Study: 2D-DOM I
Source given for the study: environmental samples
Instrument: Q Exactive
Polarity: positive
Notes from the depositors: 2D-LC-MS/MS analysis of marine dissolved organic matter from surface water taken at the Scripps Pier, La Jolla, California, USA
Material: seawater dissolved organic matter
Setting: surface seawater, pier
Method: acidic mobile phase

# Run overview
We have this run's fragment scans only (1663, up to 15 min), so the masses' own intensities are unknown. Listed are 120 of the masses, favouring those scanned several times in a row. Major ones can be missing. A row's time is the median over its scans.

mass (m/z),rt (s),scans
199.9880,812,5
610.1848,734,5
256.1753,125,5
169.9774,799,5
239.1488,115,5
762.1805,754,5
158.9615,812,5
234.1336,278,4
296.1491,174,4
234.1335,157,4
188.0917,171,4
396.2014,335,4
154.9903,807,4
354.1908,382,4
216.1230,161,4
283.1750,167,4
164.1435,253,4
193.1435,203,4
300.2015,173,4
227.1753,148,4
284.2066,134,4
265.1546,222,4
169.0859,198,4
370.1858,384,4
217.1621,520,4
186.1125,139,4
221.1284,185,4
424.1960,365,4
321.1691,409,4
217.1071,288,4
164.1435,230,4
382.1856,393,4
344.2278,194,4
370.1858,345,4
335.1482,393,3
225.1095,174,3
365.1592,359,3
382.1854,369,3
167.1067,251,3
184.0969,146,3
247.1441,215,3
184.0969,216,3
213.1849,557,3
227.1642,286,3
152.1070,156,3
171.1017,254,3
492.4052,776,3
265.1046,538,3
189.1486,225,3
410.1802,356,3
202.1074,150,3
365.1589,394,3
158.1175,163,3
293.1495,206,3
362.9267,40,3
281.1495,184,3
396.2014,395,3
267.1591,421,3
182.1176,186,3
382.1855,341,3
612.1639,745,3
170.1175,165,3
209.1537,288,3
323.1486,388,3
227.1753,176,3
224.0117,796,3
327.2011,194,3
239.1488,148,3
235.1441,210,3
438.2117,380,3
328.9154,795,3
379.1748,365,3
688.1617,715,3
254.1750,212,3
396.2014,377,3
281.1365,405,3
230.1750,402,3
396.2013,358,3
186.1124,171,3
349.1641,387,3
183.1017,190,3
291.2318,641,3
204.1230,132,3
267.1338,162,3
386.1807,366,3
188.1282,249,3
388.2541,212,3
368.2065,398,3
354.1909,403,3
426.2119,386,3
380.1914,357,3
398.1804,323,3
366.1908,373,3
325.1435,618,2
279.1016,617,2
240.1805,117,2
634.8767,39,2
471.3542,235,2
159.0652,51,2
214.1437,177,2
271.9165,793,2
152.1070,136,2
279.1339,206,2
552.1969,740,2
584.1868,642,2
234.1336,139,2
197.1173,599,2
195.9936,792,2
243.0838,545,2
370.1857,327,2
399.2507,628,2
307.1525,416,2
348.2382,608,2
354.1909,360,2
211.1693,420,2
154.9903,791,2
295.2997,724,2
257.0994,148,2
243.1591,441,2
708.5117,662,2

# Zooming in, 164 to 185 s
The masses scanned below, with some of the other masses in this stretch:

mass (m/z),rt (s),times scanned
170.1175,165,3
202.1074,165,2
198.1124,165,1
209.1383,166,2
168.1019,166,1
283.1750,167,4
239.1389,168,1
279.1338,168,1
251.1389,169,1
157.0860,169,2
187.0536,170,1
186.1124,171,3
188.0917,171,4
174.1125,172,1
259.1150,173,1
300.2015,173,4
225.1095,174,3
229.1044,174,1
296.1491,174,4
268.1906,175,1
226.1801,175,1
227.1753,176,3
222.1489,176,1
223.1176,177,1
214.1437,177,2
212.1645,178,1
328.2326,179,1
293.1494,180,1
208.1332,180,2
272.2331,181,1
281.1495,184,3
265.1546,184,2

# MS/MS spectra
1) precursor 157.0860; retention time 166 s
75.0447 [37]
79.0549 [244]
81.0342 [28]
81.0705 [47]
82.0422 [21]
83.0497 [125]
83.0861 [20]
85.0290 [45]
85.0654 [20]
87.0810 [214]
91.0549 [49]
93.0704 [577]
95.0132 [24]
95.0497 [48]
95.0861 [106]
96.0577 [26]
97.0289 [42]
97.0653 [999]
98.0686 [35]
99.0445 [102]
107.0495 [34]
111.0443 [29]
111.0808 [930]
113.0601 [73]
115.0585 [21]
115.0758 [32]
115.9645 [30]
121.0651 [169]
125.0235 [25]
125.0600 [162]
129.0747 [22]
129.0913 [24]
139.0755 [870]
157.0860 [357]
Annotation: Composition C8H13O3+; not identified further.
Assigned peaks:
- m/z 157.0860 C8H13O3+ precursor
- m/z 139.0755 C8H11O2+
- m/z 125.0600 C7H9O2+
- m/z 121.0651 C8H9O+
- m/z 113.0601 C6H9O2+
- m/z 111.0808 C7H11O+
- m/z 99.0445 C5H7O2+
- m/z 97.0653 C6H9O+
- m/z 97.0289 C5H5O2+
- m/z 95.0861 C7H11+
- m/z 95.0497 C6H7O+
- m/z 93.0704 C7H9+
- m/z 91.0549 C7H7+
- m/z 87.0810 C5H11O+
- m/z 85.0290 C4H5O2+
- m/z 83.0497 C5H7O+
- m/z 81.0705 C6H9+
- m/z 79.0549 C6H7+

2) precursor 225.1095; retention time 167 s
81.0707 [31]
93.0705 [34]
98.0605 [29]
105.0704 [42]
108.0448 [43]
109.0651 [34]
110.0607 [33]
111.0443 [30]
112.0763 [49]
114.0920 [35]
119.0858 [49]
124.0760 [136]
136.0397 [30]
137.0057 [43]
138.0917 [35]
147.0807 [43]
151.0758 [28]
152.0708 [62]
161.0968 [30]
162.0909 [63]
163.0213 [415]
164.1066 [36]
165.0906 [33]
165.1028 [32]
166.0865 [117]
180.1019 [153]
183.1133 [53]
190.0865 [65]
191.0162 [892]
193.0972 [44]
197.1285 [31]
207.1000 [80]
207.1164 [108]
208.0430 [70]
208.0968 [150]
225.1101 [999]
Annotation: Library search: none. No confident formula. Low-mass fragments fit 166.0865 C9H12NO2+, 152.0708 C8H10NO2+.

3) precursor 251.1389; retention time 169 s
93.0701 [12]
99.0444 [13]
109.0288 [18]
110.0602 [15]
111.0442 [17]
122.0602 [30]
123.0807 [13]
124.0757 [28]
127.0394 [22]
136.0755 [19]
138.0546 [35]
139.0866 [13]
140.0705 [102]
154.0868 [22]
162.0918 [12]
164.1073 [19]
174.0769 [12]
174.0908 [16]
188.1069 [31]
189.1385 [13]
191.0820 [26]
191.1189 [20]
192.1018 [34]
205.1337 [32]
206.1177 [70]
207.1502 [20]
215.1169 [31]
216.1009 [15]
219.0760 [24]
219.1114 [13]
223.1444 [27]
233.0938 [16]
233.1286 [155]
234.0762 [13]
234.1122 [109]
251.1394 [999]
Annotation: Composition C13H19N2O3+; not identified further.
Assigned peaks:
- m/z 251.1394 C13H19N2O3+ precursor
- m/z 234.1122 C13H16NO3+
- m/z 233.1286 C13H17N2O2+
- m/z 223.1444 C12H19N2O2+
- m/z 207.1502 C12H19N2O+
- m/z 206.1177 C12H16NO2+
- m/z 205.1337 C12H17N2O+
- m/z 192.1018 C11H14NO2+
- m/z 191.1189 C11H15N2O+
- m/z 191.0820 C10H11N2O2+
- m/z 189.1385 C12H17N2+
- m/z 188.1069 C12H14NO+
- m/z 174.0908 C11H12NO+
- m/z 164.1073 C10H14NO+
- m/z 162.0918 C10H12NO+
- m/z 154.0868 C8H12NO2+
- m/z 140.0705 C7H10NO2+
- m/z 139.0866 C7H11N2O+
- m/z 138.0546 C7H8NO2+
- m/z 136.0755 C8H10NO+
- m/z 127.0394 C6H7O3+
- m/z 124.0757 C7H10NO+
- m/z 123.0807 C8H11O+
- m/z 122.0602 C7H8NO+
- m/z 111.0442 C6H7O2+
- m/z 110.0602 C6H8NO+
- m/z 109.0288 C6H5O2+
- m/z 99.0444 C5H7O2+
- m/z 93.0701 C7H9+

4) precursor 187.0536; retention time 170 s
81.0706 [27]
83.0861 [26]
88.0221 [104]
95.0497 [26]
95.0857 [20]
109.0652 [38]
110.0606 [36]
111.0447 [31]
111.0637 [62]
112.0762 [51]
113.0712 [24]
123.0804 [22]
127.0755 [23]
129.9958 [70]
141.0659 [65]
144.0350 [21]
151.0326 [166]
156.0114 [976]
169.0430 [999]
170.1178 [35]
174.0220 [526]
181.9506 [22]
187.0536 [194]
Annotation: C7H11N2O2S+; most likely C7H10N2O2S as [M+H]+. No structure assigned.
Assigned peaks:
- m/z 187.0536 C7H11N2O2S+ precursor
- m/z 169.0430 C7H9N2OS+
- m/z 156.0114 C6H6NO2S+
- m/z 151.0326 C7H7N2S+
- m/z 141.0659 C6H9N2O2+
- m/z 129.9958 C4H4NO2S+
- m/z 112.0762 C6H10NO+
- m/z 88.0221 C3H6NS+
Candidates for C7H10N2O2S [M+H]+, with the chance of each:
- 0.47 2-(1-hydroxyethyl)-N-methyl-1,3-thiazole-4-carboxamide, CNC(=O)c1csc(C(C)O)n1
- 0.53 not listed

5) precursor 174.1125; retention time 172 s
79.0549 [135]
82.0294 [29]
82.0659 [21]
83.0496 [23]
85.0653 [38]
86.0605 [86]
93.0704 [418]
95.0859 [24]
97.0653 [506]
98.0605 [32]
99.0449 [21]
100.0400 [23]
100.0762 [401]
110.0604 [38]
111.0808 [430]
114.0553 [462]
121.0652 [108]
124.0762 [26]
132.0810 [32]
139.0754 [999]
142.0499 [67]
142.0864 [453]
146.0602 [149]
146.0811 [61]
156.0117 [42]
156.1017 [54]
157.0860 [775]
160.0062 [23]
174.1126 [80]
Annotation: Composition C8H16NO3+; not identified further.
Assigned peaks:
- m/z 174.1126 C8H16NO3+ precursor
- m/z 157.0860 C8H13O3+
- m/z 156.1017 C8H14NO2+
- m/z 139.0754 C8H11O2+
- m/z 121.0652 C8H9O+
- m/z 111.0808 C7H11O+
- m/z 97.0653 C6H9O+
- m/z 93.0704 C7H9+
- m/z 79.0549 C6H7+

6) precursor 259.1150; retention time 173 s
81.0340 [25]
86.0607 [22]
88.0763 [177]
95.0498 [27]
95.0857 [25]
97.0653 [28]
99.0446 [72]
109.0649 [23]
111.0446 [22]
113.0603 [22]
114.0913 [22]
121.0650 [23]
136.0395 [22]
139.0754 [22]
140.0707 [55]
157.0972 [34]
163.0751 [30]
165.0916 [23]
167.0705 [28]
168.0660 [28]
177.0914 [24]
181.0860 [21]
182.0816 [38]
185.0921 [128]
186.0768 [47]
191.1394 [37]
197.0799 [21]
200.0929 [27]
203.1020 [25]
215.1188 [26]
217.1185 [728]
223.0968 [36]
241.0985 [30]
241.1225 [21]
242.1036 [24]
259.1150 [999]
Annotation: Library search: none. No confident formula. Low-mass fragments fit 140.0707 C7H10NO2+.

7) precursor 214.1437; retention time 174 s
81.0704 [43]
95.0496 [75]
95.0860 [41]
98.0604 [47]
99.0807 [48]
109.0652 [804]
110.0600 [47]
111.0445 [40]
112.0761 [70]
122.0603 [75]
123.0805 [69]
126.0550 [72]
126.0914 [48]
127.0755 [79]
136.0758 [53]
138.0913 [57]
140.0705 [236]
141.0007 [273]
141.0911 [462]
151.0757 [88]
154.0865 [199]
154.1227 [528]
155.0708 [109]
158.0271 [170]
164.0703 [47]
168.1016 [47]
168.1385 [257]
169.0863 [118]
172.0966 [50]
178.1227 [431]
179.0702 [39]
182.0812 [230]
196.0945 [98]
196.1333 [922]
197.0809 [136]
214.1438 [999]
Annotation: C11H20NO3+; most likely C11H19NO3 as [M+H]+. No structure assigned.
Assigned peaks:
- m/z 214.1438 C11H20NO3+ precursor
- m/z 196.1333 C11H18NO2+
- m/z 178.1227 C11H16NO+
- m/z 172.0966 C8H14NO3+
- m/z 169.0863 C9H13O3+
- m/z 168.1385 C10H18NO+
- m/z 168.1016 C9H14NO2+
- m/z 155.0708 C8H11O3+
- m/z 154.1227 C9H16NO+
- m/z 154.0865 C8H12NO2+
- m/z 151.0757 C9H11O2+
- m/z 141.0911 C8H13O2+
- m/z 140.0705 C7H10NO2+
- m/z 138.0913 C8H12NO+
- m/z 136.0758 C8H10NO+
- m/z 127.0755 C7H11O2+
- m/z 126.0914 C7H12NO+
- m/z 126.0550 C6H8NO2+
- m/z 123.0805 C8H11O+
- m/z 112.0761 C6H10NO+
- m/z 111.0445 C6H7O2+
- m/z 110.0600 C6H8NO+
- m/z 109.0652 C7H9O+
- m/z 99.0807 C6H11O+
- m/z 98.0604 C5H8NO+
- m/z 95.0860 C7H11+
- m/z 95.0496 C6H7O+
- m/z 81.0704 C6H9+

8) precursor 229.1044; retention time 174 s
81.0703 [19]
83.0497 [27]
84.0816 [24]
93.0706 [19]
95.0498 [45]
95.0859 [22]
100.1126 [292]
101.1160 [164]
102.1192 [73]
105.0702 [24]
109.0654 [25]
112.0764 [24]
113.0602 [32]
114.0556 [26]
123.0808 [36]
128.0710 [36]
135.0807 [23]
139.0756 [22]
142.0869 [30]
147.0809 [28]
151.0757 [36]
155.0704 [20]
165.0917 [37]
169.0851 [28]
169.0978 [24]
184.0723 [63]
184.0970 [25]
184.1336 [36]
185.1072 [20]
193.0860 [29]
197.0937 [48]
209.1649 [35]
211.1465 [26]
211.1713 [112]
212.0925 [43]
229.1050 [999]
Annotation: Ion formula probably C9H18NaO5+. The call may need more than this one scan.

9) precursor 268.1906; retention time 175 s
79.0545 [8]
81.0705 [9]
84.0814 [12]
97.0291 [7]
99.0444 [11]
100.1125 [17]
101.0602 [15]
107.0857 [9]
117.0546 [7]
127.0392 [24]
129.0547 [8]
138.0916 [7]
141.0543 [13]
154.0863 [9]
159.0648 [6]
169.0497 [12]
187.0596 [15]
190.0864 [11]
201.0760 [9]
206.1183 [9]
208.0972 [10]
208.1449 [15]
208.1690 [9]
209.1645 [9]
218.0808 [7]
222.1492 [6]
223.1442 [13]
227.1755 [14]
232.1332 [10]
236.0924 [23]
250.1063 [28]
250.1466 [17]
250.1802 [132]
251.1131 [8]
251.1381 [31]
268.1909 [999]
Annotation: C15H26NO3+; most likely C15H25NO3 as [M+H]+. No structure assigned.
Assigned peaks:
- m/z 268.1909 C15H26NO3+ precursor
- m/z 250.1802 C15H24NO2+
- m/z 222.1492 C13H20NO2+
- m/z 208.1690 C13H22NO+
- m/z 206.1183 C12H16NO2+
- m/z 154.0863 C8H12NO2+
- m/z 141.0543 C7H9O3+
- m/z 138.0916 C8H12NO+
- m/z 129.0547 C6H9O3+
- m/z 127.0392 C6H7O3+
- m/z 117.0546 C5H9O3+
- m/z 107.0857 C8H11+
- m/z 101.0602 C5H9O2+
- m/z 100.1125 C6H14N+
- m/z 99.0444 C5H7O2+
- m/z 97.0291 C5H5O2+
- m/z 84.0814 C5H10N+
- m/z 81.0705 C6H9+
- m/z 79.0545 C6H7+

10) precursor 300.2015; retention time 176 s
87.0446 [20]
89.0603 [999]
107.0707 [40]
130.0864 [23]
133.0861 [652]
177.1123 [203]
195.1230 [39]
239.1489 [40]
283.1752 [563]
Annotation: Hexaethylene glycol, OCCOCCOCCOCCOCCOCCO; C12H26O7, [M+NH4]+. No standard was run.
Assigned peaks:
- m/z 283.1752 C12H27O7+
- m/z 239.1489 C10H23O6+
- m/z 133.0861 C6H13O3+
- m/z 107.0707 C4H11O3+
- m/z 89.0603 C4H9O2+
Candidates for C12H26O7 [M+NH4]+, with the chance of each:
- 0.95 Hexaethylene glycol, OCCOCCOCCOCCOCCOCCO
- 0.05 not listed

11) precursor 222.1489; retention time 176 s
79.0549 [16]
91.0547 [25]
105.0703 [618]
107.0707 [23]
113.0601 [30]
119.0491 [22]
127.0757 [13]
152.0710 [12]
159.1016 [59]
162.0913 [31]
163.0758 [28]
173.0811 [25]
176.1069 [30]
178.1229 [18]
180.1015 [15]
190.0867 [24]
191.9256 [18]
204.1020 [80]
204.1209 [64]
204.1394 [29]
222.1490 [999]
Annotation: Composition C13H20NO2+; not identified further.
Assigned peaks:
- m/z 222.1490 C13H20NO2+ precursor
- m/z 204.1394 C13H18NO+
- m/z 176.1069 C11H14NO+
- m/z 163.0758 C10H11O2+
- m/z 162.0913 C10H12NO+
- m/z 113.0601 C6H9O2+
- m/z 105.0703 C8H9+
- m/z 91.0547 C7H7+

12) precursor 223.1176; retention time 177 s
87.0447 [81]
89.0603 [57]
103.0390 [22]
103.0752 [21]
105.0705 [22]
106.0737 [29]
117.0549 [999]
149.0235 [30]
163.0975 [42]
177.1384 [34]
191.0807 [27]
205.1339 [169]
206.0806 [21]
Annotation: C9H19O6+; most likely C9H18O6 as [M+H]+. No structure assigned. Likely class: Carboxylic acids and derivatives.
Assigned peaks:
- m/z 163.0975 C7H15O4+
- m/z 117.0549 C5H9O3+
- m/z 89.0603 C4H9O2+
- m/z 87.0447 C4H7O2+
Candidates for C9H18O6 [M+H]+, with the chance of each:
- 0.22 methyl 2-[2-[2-(2-hydroxyethoxy)ethoxy]ethoxy]acetate, COC(=O)COCCOCCOCCO
- 0.12 2-[2-(2-hydroxyethoxy)ethoxy]ethyl 2-methoxyacetate, COCC(=O)OCCOCCOCCO
- 0.66 not listed

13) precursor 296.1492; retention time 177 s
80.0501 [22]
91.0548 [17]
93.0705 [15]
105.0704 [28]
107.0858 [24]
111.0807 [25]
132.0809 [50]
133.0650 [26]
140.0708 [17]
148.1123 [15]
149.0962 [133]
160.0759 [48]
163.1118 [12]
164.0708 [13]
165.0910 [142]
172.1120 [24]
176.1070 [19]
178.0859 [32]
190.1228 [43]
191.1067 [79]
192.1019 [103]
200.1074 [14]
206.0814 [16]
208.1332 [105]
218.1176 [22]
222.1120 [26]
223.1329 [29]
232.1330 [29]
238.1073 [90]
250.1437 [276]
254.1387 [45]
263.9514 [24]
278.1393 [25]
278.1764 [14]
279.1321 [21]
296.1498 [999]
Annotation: C15H22NO5+; most likely C15H21NO5 as [M+H]+. No structure assigned.
Assigned peaks:
- m/z 296.1498 C15H22NO5+ precursor
- m/z 278.1393 C15H20NO4+
- m/z 254.1387 C13H20NO4+
- m/z 250.1437 C14H20NO3+
- m/z 238.1073 C12H16NO4+
- m/z 232.1330 C14H18NO2+
- m/z 223.1329 C13H19O3+
- m/z 222.1120 C12H16NO3+
- m/z 218.1176 C13H16NO2+
- m/z 208.1332 C12H18NO2+
- m/z 206.0814 C11H12NO3+
- m/z 200.1074 C13H14NO+
- m/z 192.1019 C11H14NO2+
- m/z 191.1067 C12H15O2+
- m/z 190.1228 C12H16NO+
- m/z 178.0859 C10H12NO2+
- m/z 176.1070 C11H14NO+
- m/z 172.1120 C12H14N+
- m/z 165.0910 C10H13O2+
- m/z 164.0708 C9H10NO2+
- m/z 163.1118 C11H15O+
- m/z 160.0759 C10H10NO+
- m/z 149.0962 C10H13O+
- m/z 148.1123 C10H14N+
- m/z 140.0708 C7H10NO2+
- m/z 133.0650 C9H9O+
- m/z 132.0809 C9H10N+
- m/z 111.0807 C7H11O+
- m/z 107.0858 C8H11+
- m/z 105.0704 C8H9+
- m/z 93.0705 C7H9+
- m/z 91.0548 C7H7+
- m/z 80.0501 C5H6N+

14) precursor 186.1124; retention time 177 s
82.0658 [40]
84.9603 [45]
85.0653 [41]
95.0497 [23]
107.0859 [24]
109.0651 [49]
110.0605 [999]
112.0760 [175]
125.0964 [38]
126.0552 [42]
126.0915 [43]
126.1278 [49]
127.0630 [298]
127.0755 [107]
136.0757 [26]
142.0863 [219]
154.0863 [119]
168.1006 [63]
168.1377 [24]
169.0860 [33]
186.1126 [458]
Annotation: Composition C9H16NO3+; not identified further.
Assigned peaks:
- m/z 186.1126 C9H16NO3+ precursor
- m/z 154.0863 C8H12NO2+
- m/z 142.0863 C7H12NO2+
- m/z 127.0755 C7H11O2+
- m/z 126.0915 C7H12NO+
- m/z 126.0552 C6H8NO2+
- m/z 112.0760 C6H10NO+
- m/z 110.0605 C6H8NO+
- m/z 109.0651 C7H9O+
- m/z 85.0653 C5H9O+
- m/z 82.0658 C5H8N+

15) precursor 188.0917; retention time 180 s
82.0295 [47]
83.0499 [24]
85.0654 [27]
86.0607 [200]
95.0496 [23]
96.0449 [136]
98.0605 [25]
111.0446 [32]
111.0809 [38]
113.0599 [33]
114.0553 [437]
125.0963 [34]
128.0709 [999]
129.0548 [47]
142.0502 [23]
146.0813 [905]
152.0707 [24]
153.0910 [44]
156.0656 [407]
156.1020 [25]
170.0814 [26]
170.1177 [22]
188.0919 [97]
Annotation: C8H14NO4+; most likely C8H13NO4 as [M+H]+. No structure assigned.
Assigned peaks:
- m/z 188.0919 C8H14NO4+ precursor
- m/z 156.0656 C7H10NO3+
- m/z 146.0813 C6H12NO3+
- m/z 129.0548 C6H9O3+
- m/z 128.0709 C6H10NO2+
- m/z 114.0553 C5H8NO2+
- m/z 96.0449 C5H6NO+
- m/z 86.0607 C4H8NO+
- m/z 82.0295 C4H4NO+
Candidates for C8H13NO4 [M+H]+, with the chance of each:
- 0.09 methyl (2S,4R)-1-acetyl-4-hydroxypyrrolidine-2-carboxylate, COC(=O)C1CC(O)CN1C(C)=O
- 0.06 methyl (Z)-2-acetamido-4-methoxybut-2-enoate, COCC=C(NC(C)=O)C(=O)OC
- 0.85 not listed

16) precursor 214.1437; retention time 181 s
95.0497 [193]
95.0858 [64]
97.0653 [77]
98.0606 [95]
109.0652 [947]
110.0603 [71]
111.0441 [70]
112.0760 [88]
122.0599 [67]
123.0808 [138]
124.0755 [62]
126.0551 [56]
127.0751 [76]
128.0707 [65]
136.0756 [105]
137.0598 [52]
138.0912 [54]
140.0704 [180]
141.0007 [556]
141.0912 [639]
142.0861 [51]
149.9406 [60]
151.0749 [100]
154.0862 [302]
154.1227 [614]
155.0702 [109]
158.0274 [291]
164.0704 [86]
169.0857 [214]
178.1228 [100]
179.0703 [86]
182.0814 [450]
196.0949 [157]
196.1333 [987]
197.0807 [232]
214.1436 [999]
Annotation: Composition C11H20NO3+; not identified further.
Assigned peaks:
- m/z 214.1436 C11H20NO3+ precursor
- m/z 196.1333 C11H18NO2+
- m/z 178.1228 C11H16NO+
- m/z 169.0857 C9H13O3+
- m/z 155.0702 C8H11O3+
- m/z 154.1227 C9H16NO+
- m/z 154.0862 C8H12NO2+
- m/z 151.0749 C9H11O2+
- m/z 142.0861 C7H12NO2+
- m/z 141.0912 C8H13O2+
- m/z 140.0704 C7H10NO2+
- m/z 138.0912 C8H12NO+
- m/z 137.0598 C8H9O2+
- m/z 136.0756 C8H10NO+
- m/z 128.0707 C6H10NO2+
- m/z 127.0751 C7H11O2+
- m/z 126.0551 C6H8NO2+
- m/z 124.0755 C7H10NO+
- m/z 123.0808 C8H11O+
- m/z 112.0760 C6H10NO+
- m/z 111.0441 C6H7O2+
- m/z 110.0603 C6H8NO+
- m/z 109.0652 C7H9O+
- m/z 98.0606 C5H8NO+
- m/z 97.0653 C6H9O+
- m/z 95.0858 C7H11+
- m/z 95.0497 C6H7O+

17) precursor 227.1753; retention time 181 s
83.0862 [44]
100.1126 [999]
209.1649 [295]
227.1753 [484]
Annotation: Composition C12H23N2O2+; not identified further.
Assigned peaks:
- m/z 227.1753 C12H23N2O2+ precursor
- m/z 209.1649 C12H21N2O+
- m/z 100.1126 C6H14N+
- m/z 83.0862 C6H11+

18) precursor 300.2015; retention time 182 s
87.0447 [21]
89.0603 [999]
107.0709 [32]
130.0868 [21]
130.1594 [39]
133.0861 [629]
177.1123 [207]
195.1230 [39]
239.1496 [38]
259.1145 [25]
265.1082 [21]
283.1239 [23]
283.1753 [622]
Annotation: Hexaethylene glycol, OCCOCCOCCOCCOCCOCCO; C12H26O7, [M+NH4]+. No standard was run.
Assigned peaks:
- m/z 283.1753 C12H27O7+
- m/z 133.0861 C6H13O3+
- m/z 89.0603 C4H9O2+
Candidates for C12H26O7 [M+NH4]+, with the chance of each:
- 0.95 Hexaethylene glycol, OCCOCCOCCOCCOCCOCCO
- 0.05 not listed

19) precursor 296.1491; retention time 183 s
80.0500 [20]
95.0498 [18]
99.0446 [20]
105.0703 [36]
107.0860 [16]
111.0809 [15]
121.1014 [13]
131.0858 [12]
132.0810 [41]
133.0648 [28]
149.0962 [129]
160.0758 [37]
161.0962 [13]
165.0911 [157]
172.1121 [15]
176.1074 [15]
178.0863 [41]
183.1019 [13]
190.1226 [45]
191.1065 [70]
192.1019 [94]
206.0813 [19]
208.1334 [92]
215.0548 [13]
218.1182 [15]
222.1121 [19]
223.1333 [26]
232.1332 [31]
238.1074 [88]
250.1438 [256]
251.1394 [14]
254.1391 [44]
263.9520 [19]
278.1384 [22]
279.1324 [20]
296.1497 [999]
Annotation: C15H22NO5+; most likely C15H21NO5 as [M+H]+. No structure assigned.
Assigned peaks:
- m/z 296.1497 C15H22NO5+ precursor
- m/z 278.1384 C15H20NO4+
- m/z 254.1391 C13H20NO4+
- m/z 250.1438 C14H20NO3+
- m/z 238.1074 C12H16NO4+
- m/z 232.1332 C14H18NO2+
- m/z 223.1333 C13H19O3+
- m/z 222.1121 C12H16NO3+
- m/z 218.1182 C13H16NO2+
- m/z 208.1334 C12H18NO2+
- m/z 206.0813 C11H12NO3+
- m/z 192.1019 C11H14NO2+
- m/z 191.1065 C12H15O2+
- m/z 190.1226 C12H16NO+
- m/z 183.1019 C10H15O3+
- m/z 178.0863 C10H12NO2+
- m/z 176.1074 C11H14NO+
- m/z 172.1121 C12H14N+
- m/z 165.0911 C10H13O2+
- m/z 161.0962 C11H13O+
- m/z 160.0758 C10H10NO+
- m/z 149.0962 C10H13O+
- m/z 133.0648 C9H9O+
- m/z 132.0810 C9H10N+
- m/z 131.0858 C10H11+
- m/z 121.1014 C9H13+
- m/z 111.0809 C7H11O+
- m/z 107.0860 C8H11+
- m/z 105.0703 C8H9+
- m/z 99.0446 C5H7O2+
- m/z 95.0498 C6H7O+
- m/z 80.0500 C5H6N+

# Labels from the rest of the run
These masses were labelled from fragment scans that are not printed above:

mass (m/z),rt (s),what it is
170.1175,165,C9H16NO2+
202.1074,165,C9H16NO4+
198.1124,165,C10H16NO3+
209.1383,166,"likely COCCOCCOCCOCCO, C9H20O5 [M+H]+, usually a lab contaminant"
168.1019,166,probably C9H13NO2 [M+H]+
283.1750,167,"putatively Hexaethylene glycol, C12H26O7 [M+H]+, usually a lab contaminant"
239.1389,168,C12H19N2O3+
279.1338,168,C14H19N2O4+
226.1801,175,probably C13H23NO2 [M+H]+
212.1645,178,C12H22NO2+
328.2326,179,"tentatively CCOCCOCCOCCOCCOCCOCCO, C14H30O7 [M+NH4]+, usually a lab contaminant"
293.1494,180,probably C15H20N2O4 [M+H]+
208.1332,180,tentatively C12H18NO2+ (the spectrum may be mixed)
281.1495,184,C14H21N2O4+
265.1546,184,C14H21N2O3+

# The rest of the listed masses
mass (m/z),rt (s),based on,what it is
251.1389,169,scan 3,C13H19N2O3+
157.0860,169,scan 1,C8H13O3+
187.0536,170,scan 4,probably C7H10N2O2S [M+H]+
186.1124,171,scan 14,C9H16NO3+
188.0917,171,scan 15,probably C8H13NO4 [M+H]+
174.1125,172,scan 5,C8H16NO3+
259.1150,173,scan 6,no label
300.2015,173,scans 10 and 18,"Hexaethylene glycol, C12H26O7 [M+NH4]+, usually a lab contaminant"
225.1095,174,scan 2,no label
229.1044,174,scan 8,tentatively C9H18NaO5+
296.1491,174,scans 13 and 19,probably C15H21NO5 [M+H]+
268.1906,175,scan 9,probably C15H25NO3 [M+H]+
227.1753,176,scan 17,C12H23N2O2+
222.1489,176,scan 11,C13H20NO2+
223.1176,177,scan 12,probably C9H18O6 [M+H]+
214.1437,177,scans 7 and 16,probably C11H19NO3 [M+H]+
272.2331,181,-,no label